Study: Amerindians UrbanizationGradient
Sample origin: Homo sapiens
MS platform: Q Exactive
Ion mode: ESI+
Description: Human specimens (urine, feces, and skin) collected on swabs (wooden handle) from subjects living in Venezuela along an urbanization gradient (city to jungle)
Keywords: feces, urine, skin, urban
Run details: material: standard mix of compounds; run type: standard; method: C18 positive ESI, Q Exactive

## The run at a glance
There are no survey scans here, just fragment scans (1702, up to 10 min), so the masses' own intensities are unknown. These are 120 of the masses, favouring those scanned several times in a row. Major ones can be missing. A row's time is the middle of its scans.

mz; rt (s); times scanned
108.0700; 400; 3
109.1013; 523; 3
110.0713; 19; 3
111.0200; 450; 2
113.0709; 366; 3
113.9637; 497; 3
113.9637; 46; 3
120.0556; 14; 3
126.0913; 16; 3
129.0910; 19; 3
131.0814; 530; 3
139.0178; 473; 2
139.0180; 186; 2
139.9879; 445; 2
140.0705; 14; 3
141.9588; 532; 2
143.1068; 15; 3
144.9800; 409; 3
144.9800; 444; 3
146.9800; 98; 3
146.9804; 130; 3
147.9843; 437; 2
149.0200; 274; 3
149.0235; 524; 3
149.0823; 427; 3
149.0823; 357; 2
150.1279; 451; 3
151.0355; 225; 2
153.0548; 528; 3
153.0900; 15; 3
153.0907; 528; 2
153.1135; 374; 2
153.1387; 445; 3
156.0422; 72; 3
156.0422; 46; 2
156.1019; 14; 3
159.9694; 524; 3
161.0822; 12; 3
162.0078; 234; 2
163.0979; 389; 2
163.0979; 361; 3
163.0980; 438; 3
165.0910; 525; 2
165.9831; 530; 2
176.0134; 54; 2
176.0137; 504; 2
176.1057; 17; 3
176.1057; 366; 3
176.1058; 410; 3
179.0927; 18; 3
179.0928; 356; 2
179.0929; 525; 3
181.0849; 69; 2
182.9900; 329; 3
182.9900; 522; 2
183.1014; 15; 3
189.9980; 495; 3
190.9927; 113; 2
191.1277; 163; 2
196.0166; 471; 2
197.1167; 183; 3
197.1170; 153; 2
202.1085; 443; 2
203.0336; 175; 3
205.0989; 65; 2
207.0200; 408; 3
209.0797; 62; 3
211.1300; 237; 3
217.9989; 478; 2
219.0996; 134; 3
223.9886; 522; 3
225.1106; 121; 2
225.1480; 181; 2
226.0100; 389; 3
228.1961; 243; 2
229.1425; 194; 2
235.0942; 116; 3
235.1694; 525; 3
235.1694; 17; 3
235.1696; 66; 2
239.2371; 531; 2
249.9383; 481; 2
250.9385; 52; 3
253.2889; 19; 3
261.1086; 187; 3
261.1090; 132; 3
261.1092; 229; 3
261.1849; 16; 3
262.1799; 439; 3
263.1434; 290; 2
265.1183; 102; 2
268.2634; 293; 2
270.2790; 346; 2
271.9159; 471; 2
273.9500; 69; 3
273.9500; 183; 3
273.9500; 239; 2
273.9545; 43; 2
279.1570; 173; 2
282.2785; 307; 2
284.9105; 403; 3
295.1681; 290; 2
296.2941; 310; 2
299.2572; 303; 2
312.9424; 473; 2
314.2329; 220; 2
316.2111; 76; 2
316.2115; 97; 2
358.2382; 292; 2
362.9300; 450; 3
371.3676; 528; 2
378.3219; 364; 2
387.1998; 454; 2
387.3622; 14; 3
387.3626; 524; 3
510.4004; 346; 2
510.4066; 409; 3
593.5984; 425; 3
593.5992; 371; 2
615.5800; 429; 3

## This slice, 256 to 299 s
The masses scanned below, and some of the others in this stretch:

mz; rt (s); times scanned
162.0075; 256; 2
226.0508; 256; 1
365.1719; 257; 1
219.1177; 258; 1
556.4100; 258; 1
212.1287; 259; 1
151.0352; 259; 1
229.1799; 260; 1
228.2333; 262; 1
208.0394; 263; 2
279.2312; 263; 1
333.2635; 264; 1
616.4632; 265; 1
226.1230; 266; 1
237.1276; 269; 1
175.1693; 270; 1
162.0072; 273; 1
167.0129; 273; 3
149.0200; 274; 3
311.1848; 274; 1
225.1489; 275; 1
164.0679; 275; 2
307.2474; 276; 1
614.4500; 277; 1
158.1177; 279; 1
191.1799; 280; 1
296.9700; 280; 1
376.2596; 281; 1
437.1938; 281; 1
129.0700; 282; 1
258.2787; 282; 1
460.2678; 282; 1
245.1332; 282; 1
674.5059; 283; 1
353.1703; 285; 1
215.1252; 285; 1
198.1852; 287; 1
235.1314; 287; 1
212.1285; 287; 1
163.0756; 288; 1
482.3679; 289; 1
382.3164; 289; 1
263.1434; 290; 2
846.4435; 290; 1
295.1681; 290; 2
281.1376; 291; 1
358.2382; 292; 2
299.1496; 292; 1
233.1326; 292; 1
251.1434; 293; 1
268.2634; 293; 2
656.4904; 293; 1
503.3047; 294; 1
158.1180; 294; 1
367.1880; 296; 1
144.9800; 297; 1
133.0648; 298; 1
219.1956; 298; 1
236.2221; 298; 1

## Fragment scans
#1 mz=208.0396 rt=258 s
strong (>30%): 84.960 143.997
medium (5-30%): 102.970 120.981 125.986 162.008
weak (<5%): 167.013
Probably not a sample metabolite as such: calcium adduct ion, CaC7H10N3O2+.

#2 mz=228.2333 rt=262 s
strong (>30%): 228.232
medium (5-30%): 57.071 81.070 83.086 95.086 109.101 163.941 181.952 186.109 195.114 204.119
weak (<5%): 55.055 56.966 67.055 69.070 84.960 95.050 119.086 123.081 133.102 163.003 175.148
Composition C14H30NO+; not identified further.

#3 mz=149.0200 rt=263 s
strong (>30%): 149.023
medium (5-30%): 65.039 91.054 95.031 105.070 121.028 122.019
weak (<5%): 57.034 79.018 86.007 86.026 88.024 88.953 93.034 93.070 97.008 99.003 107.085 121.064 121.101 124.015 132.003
Fragments with one fitting formula: 79.018 C5H3O+, 65.039 C5H5+, 57.034 C3H5O+.

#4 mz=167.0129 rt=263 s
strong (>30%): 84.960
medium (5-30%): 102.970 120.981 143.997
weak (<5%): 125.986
Likely inorganic or metal-containing ion.

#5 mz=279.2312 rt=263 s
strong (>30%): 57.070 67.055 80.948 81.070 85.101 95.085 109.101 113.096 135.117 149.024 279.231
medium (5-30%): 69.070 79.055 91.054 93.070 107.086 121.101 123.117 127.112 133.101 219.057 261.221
A weak lead: FA 18:2;O, C18H32O3, [M+H-H2O]+.
Peaks: m/z 57.070 C4H9+ | m/z 67.055 C5H7+ | m/z 69.070 C5H9+ | m/z 79.055 C6H7+ | m/z 81.070 C6H9+ | m/z 85.101 C6H13+ | m/z 91.054 C7H7+ | m/z 93.070 C7H9+ | m/z 95.085 C7H11+ | m/z 107.086 C8H11+ | m/z 109.101 C8H13+ | m/z 113.096 C7H13O+ | m/z 121.101 C9H13+ | m/z 123.117 C9H15+ | m/z 127.112 C8H15O+ | m/z 133.101 C10H13+ | m/z 135.117 C10H15+ | m/z 261.221 C18H29O+ (H2O lost) | m/z 279.231 C18H31O2+ precursor

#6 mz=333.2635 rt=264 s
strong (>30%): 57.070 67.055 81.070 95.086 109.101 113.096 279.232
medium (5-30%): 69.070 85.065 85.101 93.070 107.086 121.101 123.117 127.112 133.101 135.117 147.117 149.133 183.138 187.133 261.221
Ion C18H37O5+, likely [M+H]+ of C18H36O5; structure open.
Peaks: m/z 57.070 C4H9+ | m/z 67.055 C5H7+ | m/z 69.070 C5H9+ | m/z 81.070 C6H9+ | m/z 85.065 C5H9O+ | m/z 85.101 C6H13+ | m/z 93.070 C7H9+ | m/z 95.086 C7H11+ | m/z 107.086 C8H11+ | m/z 109.101 C8H13+ | m/z 113.096 C7H13O+ | m/z 121.101 C9H13+ | m/z 123.117 C9H15+ | m/z 127.112 C8H15O+ | m/z 133.101 C10H13+ | m/z 135.117 C10H15+ | m/z 147.117 C11H15+ | m/z 149.133 C11H17+ | m/z 183.138 C11H19O2+ | m/z 187.133 C10H19O3+ | m/z 261.221 C18H29O+ | m/z 279.232 C18H31O2+ (3 H2O lost)
Structure candidates for C18H36O5 [M+H]+, most likely first: 9,11,12-trihydroxyoctadecanoic acid, CCCCCCC(O)C(O)CC(O)CCCCCCCC(=O)O: 9% | 10,11,12-trihydroxyoctadecanoic acid, CCCCCCC(O)C(O)C(O)CCCCCCCCC(=O)O: 6% | 9,10,12-trihydroxyoctadecanoic acid, CCCCCCC(O)CC(O)C(O)CCCCCCCC(=O)O: 5% | none of these: 80%

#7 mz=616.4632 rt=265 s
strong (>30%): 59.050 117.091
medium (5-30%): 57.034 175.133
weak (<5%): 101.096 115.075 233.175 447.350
Likely PPG (10), CC(O)COC(C)COC(C)COC(C)COC(C)COC(C)COC(C)COC(C)COC(C)COC(C)CO (C30H62O11, [M+NH4]+).
Peaks: m/z 57.034 C3H5O+ | m/z 59.050 C3H7O+ | m/z 115.075 C6H11O2+ | m/z 117.091 C6H13O2+ | m/z 175.133 C9H19O3+ | m/z 233.175 C12H25O4+
Structure candidates for C30H62O11 [M+NH4]+, most likely first: PPG (10), CC(O)COC(C)COC(C)COC(C)COC(C)COC(C)COC(C)COC(C)COC(C)COC(C)CO: 81% | CC(O)COC(C)COC(C)COC(C)COC(C)COCC(C)OCC(C)OCC(C)OCC(C)OCC(C)O: 6% | none of these: 13%

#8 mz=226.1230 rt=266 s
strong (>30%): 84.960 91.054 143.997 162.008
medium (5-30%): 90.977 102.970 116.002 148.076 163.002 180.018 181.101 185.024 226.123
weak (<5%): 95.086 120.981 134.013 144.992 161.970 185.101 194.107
Best ion formula, uncertain: C15H16NO+. Some main peaks are unassigned, so the spectrum may be mixed.

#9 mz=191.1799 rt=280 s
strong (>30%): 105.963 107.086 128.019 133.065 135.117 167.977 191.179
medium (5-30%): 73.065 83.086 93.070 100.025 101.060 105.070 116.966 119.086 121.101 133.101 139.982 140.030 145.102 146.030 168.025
Best ion formula, uncertain: C14H23+. Some main peaks are unassigned, so the spectrum may be mixed.

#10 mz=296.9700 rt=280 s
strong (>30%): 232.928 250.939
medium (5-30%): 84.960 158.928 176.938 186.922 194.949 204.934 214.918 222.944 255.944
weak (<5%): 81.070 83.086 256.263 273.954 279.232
Likely inorganic or metal-containing ion.

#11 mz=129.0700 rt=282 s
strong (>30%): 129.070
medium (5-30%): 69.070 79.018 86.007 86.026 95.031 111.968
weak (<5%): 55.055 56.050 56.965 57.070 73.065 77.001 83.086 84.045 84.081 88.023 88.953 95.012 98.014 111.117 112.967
Best ion formula, uncertain: C10H9+.

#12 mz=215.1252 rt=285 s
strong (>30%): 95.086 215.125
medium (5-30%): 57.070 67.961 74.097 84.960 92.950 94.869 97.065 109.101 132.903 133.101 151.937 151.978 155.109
Fragments with one fitting formula: 57.070 C4H9+.

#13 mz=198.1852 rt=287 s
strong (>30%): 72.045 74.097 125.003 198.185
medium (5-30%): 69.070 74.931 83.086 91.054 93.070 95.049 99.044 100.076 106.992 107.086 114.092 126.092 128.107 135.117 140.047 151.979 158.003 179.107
Ion C12H24NO+, likely [M+H]+ of C12H23NO; structure open.
Peaks: m/z 69.070 C5H9+ | m/z 72.045 C3H6NO+ | m/z 74.097 C4H12N+ | m/z 83.086 C6H11+ | m/z 91.054 C7H7+ | m/z 93.070 C7H9+ | m/z 95.049 C6H7O+ | m/z 100.076 C5H10NO+ (C7H14 lost) | m/z 107.086 C8H11+ | m/z 114.092 C6H12NO+ (C6H12 lost) | m/z 126.092 C7H12NO+ (C5H12 lost) | m/z 128.107 C7H14NO+ (C5H10 lost) | m/z 135.117 C10H15+ | m/z 198.185 C12H24NO+ precursor

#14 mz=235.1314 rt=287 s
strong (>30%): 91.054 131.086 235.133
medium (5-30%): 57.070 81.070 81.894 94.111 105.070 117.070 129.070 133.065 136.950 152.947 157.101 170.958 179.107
Ion C14H19O3+, likely [M+H]+ of C14H18O3; structure open.
Peaks: m/z 57.070 C4H9+ | m/z 81.070 C6H9+ | m/z 91.054 C7H7+ | m/z 105.070 C8H9+ | m/z 117.070 C9H9+ | m/z 129.070 C10H9+ | m/z 131.086 C10H11+ | m/z 133.065 C9H9O+ | m/z 157.101 C12H13+ (C2H6O3 lost) | m/z 179.107 C11H15O2+ (C3H4O lost) | m/z 235.133 C14H19O3+ precursor

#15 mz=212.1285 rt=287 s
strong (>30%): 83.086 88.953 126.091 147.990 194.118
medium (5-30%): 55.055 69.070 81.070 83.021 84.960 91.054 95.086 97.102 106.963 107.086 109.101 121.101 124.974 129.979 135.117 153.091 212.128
Best ion formula, uncertain: C11H18NO3+.

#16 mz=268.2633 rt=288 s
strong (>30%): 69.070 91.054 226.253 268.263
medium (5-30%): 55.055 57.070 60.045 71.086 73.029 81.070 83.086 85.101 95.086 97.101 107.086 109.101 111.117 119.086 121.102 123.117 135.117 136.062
Best ion formula, uncertain: C17H34NO+.
Peaks: m/z 55.055 C4H7+ | m/z 57.070 C4H9+ | m/z 60.045 C2H6NO+ | m/z 69.070 C5H9+ | m/z 71.086 C5H11+ | m/z 81.070 C6H9+ | m/z 83.086 C6H11+ | m/z 85.101 C6H13+ | m/z 91.054 C7H7+ | m/z 95.086 C7H11+ | m/z 97.101 C7H13+ | m/z 107.086 C8H11+ | m/z 109.101 C8H13+ | m/z 111.117 C8H15+ | m/z 119.086 C9H11+ | m/z 121.102 C9H13+ | m/z 123.117 C9H15+ | m/z 135.117 C10H15+ | m/z 226.253 C15H32N+ (C2H2O lost) | m/z 268.263 C17H34NO+ precursor

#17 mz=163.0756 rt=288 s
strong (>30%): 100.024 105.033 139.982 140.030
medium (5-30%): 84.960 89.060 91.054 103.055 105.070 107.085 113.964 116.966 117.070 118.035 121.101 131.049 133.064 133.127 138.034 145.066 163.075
Best ion formula, uncertain: C10H11O2+. Some main peaks are unassigned, so the spectrum may be mixed.

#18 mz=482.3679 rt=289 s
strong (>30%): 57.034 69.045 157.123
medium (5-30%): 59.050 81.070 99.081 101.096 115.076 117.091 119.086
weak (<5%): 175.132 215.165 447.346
Best ion formula, uncertain: C24H52NO8+.
Peaks: m/z 57.034 C3H5O+ | m/z 59.050 C3H7O+ | m/z 81.070 C6H9+ | m/z 99.081 C6H11O+ | m/z 101.096 C6H13O+ | m/z 115.076 C6H11O2+ | m/z 117.091 C6H13O2+ | m/z 119.086 C9H11+ | m/z 157.123 C9H17O2+ | m/z 175.132 C9H19O3+
Structure candidates for C24H48O8 [M+NH4]+, most likely first: C=CCOCC(C)OCC(C)OCC(C)OCC(C)OCC(C)OCC(C)OCC(C)O (in silico): 15% | none of these: 85%

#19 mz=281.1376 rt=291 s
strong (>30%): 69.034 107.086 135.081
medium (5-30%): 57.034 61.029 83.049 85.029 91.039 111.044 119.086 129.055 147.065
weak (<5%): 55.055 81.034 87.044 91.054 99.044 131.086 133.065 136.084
Composition C15H21O5+; not identified further.
Peaks: m/z 57.034 C3H5O+ | m/z 61.029 C2H5O2+ | m/z 69.034 C4H5O+ | m/z 81.034 C5H5O+ | m/z 83.049 C5H7O+ | m/z 85.029 C4H5O2+ | m/z 91.039 C3H7O3+ | m/z 91.054 C7H7+ | m/z 107.086 C8H11+ | m/z 111.044 C6H7O2+ | m/z 119.086 C9H11+ | m/z 129.055 C6H9O3+ | m/z 135.081 C9H11O+ | m/z 147.065 C6H11O4+
Structure candidates for C15H22O6 [M+H-H2O]+, most likely first: Cc1ccc(C2OC(CO)C(O)C(C(O)CO)O2)cc1C: 27% | Cc1ccc(C2OCC(O)C(C(O)C(O)CO)O2)cc1C: 9% | Cc1ccc(C2OCC(O)C(C(O)C(O)CO)O2)c(C)c1: 7% | none of these: 57%

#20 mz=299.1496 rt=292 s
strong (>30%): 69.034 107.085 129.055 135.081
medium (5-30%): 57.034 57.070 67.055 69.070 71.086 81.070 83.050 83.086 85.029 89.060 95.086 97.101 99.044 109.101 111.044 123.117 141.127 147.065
Ion C15H23O6+, likely [M+H]+ of C15H22O6; structure open.
Peaks: m/z 57.034 C3H5O+ | m/z 57.070 C4H9+ | m/z 67.055 C5H7+ | m/z 69.034 C4H5O+ | m/z 69.070 C5H9+ | m/z 71.086 C5H11+ | m/z 81.070 C6H9+ | m/z 83.050 C5H7O+ | m/z 83.086 C6H11+ | m/z 85.029 C4H5O2+ | m/z 89.060 C4H9O2+ | m/z 95.086 C7H11+ | m/z 97.101 C7H13+ | m/z 99.044 C5H7O2+ | m/z 107.085 C8H11+ | m/z 109.101 C8H13+ | m/z 111.044 C6H7O2+ | m/z 123.117 C9H15+ | m/z 129.055 C6H9O3+ | m/z 135.081 C9H11O+ | m/z 141.127 C9H17O+ | m/z 147.065 C6H11O4+
Structure candidates for C15H22O6 [M+H]+, most likely first: Cc1ccc(C2OCC(O)C(C(O)C(O)CO)O2)cc1C: 14% | Cc1ccc(C2OC(CO)C(O)C(C(O)CO)O2)cc1C: 11% | Cc1ccc(C2OCC(O)C(C(O)C(O)CO)O2)c(C)c1: 5% | none of these: 70%

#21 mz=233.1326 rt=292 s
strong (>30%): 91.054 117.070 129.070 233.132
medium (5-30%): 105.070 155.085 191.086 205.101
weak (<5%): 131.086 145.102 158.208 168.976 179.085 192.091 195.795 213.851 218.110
Composition C18H17+; not identified further.
Peaks: m/z 91.054 C7H7+ | m/z 105.070 C8H9+ | m/z 117.070 C9H9+ | m/z 129.070 C10H9+ | m/z 155.085 C12H11+ (C6H6 lost) | m/z 191.086 C15H11+ (C3H6 lost) | m/z 205.101 C16H13+ (C2H4 lost) | m/z 233.132 C18H17+ precursor

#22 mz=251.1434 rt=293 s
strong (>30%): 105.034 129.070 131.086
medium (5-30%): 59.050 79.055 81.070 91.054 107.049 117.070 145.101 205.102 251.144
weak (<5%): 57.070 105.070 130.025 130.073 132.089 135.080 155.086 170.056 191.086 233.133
Composition C18H19O+; not identified further.
Peaks: m/z 59.050 C3H7O+ | m/z 79.055 C6H7+ | m/z 81.070 C6H9+ | m/z 91.054 C7H7+ | m/z 105.034 C7H5O+ | m/z 105.070 C8H9+ | m/z 107.049 C7H7O+ | m/z 117.070 C9H9+ | m/z 129.070 C10H9+ | m/z 131.086 C10H11+ | m/z 145.101 C11H13+ | m/z 155.086 C12H11+ (C6H8O lost) | m/z 205.102 C16H13+ (C2H6O lost) | m/z 251.144 C18H19O+ precursor

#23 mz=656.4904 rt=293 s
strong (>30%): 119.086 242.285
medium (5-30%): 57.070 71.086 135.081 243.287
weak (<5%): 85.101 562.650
Candidate ion formulas, none certain: C40H66NO6+, score 0.36. Fragments with one fitting formula: 119.086 C9H11+, 71.086 C5H11+, 57.070 C4H9+.

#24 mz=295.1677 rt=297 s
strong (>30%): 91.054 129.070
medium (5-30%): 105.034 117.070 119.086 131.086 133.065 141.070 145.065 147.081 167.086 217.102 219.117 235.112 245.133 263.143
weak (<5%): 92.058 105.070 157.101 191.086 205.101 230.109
Best ion formula, uncertain: C20H23O2+.
Peaks: m/z 91.054 C7H7+ | m/z 105.034 C7H5O+ | m/z 105.070 C8H9+ | m/z 117.070 C9H9+ | m/z 119.086 C9H11+ | m/z 129.070 C10H9+ | m/z 131.086 C10H11+ | m/z 133.065 C9H9O+ | m/z 141.070 C11H9+ | m/z 145.065 C10H9O+ | m/z 147.081 C10H11O+ | m/z 167.086 C13H11+ | m/z 217.102 C17H13+ | m/z 219.117 C17H15+ (C3H8O2 lost) | m/z 235.112 C17H15O+ (C3H8O lost) | m/z 245.133 C19H17+ | m/z 263.143 C19H19O+ (CH4O lost)
Structure candidates for C20H22O2 [M+H]+, most likely first: uab-30, CC(=CC=CC(C)=CC(=O)O)C=C1CCCc2ccccc21: 10% | none of these: 90%

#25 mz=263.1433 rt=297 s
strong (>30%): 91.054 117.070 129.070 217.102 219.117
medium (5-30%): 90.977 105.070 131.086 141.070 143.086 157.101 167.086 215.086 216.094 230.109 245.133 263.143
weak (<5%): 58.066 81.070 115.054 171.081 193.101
Composition C19H19O+; not identified further.
Peaks: m/z 91.054 C7H7+ | m/z 105.070 C8H9+ | m/z 117.070 C9H9+ | m/z 129.070 C10H9+ | m/z 131.086 C10H11+ | m/z 141.070 C11H9+ | m/z 143.086 C11H11+ | m/z 157.101 C12H13+ | m/z 167.086 C13H11+ (C6H8O lost) | m/z 171.081 C12H11O+ (C7H8 lost) | m/z 193.101 C15H13+ (C4H6O lost) | m/z 215.086 C17H11+ | m/z 216.094 C17H12+• | m/z 217.102 C17H13+ (C2H6O lost) | m/z 219.117 C17H15+ (C2H4O lost) | m/z 245.133 C19H17+ (H2O lost) | m/z 263.143 C19H19O+ precursor

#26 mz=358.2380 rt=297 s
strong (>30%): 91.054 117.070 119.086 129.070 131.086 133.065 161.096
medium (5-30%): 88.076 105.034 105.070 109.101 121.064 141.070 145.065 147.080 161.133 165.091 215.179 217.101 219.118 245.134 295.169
Ion C22H32NO3+, likely [M+NH4]+ of C22H28O3; structure open.
Peaks: m/z 91.054 C7H7+ | m/z 105.034 C7H5O+ | m/z 105.070 C8H9+ | m/z 109.101 C8H13+ | m/z 117.070 C9H9+ | m/z 119.086 C9H11+ | m/z 121.064 C8H9O+ | m/z 129.070 C10H9+ | m/z 131.086 C10H11+ | m/z 133.065 C9H9O+ | m/z 141.070 C11H9+ | m/z 145.065 C10H9O+ | m/z 147.080 C10H11O+ | m/z 161.096 C11H13O+ | m/z 161.133 C12H17+ | m/z 165.091 C10H13O2+ | m/z 215.179 C16H23+ | m/z 245.134 C19H17+ | m/z 295.169 C20H23O2+

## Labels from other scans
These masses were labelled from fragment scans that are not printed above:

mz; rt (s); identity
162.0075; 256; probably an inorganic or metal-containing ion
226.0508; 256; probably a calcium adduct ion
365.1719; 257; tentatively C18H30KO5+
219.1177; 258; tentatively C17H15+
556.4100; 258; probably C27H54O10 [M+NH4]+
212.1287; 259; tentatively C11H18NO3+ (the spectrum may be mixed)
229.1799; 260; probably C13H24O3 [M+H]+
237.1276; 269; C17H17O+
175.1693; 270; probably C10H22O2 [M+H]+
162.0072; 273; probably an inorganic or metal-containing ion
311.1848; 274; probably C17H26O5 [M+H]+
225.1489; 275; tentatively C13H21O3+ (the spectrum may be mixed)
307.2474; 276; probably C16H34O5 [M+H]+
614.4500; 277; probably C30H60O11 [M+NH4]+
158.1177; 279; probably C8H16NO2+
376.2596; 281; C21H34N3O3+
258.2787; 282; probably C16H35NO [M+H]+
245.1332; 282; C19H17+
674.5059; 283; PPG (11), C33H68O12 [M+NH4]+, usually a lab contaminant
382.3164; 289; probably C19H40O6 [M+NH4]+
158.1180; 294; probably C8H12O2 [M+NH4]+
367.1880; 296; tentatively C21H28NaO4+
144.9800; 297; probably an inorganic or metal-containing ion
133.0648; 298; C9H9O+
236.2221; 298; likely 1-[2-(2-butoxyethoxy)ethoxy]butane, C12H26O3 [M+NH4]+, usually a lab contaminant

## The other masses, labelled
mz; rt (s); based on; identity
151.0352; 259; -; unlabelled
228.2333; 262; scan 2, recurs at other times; probably C14H30NO+ (perhaps background, or a peak's tail)
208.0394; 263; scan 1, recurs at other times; probably a calcium adduct ion (perhaps background, or a peak's tail)
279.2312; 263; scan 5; tentatively FA 18:2;O, C18H32O3 [M+H-H2O]+
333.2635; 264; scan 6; probably C18H36O5 [M+H]+
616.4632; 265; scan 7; likely PPG (10), C30H62O11 [M+NH4]+, usually a lab contaminant
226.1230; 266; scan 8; tentatively C15H16NO+ (the spectrum may be mixed)
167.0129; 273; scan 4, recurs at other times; probably an inorganic or metal-containing ion (perhaps background, or a peak's tail)
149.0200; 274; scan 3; unlabelled
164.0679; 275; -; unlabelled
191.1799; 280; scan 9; tentatively C14H23+ (the spectrum may be mixed)
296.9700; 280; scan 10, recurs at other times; probably an inorganic or metal-containing ion (perhaps background, or a peak's tail)
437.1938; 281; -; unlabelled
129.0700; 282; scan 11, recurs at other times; tentatively C10H9+ (perhaps background, or a peak's tail)
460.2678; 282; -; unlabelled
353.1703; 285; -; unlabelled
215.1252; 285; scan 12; unlabelled
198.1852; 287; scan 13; probably C12H23NO [M+H]+
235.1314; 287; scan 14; probably C14H18O3 [M+H]+
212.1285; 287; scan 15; tentatively C11H18NO3+
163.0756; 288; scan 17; tentatively C10H11O2+ (the spectrum may be mixed)
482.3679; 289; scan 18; tentatively C24H52NO8+
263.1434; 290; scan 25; C19H19O+
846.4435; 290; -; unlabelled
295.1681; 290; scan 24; tentatively C20H23O2+
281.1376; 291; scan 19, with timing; probably [M+H-H2O]+ of the molecule that gives 299.1496 (C15H22O6)
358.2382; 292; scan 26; probably C22H28O3 [M+NH4]+
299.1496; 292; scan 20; probably C15H22O6 [M+H]+
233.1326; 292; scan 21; C18H17+
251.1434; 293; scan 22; C18H19O+
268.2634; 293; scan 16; tentatively C17H34NO+
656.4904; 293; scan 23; unlabelled
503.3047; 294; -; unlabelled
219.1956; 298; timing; probably [M+H]+ of the molecule that gives 236.2221 (likely 1-[2-(2-butoxyethoxy)ethoxy]butane), usually a lab contaminant

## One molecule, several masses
- At 292 s, 2 masses probably come from one molecule, C15H22O6: 299.1496 [M+H]+ and 281.1376 [M+H-H2O]+.
- At 298 s, 2 masses probably come from one molecule, likely 1-[2-(2-butoxyethoxy)ethoxy]butane (C12H26O3), usually a lab contaminant: 236.2221 [M+NH4]+ and 219.1956 [M+H]+.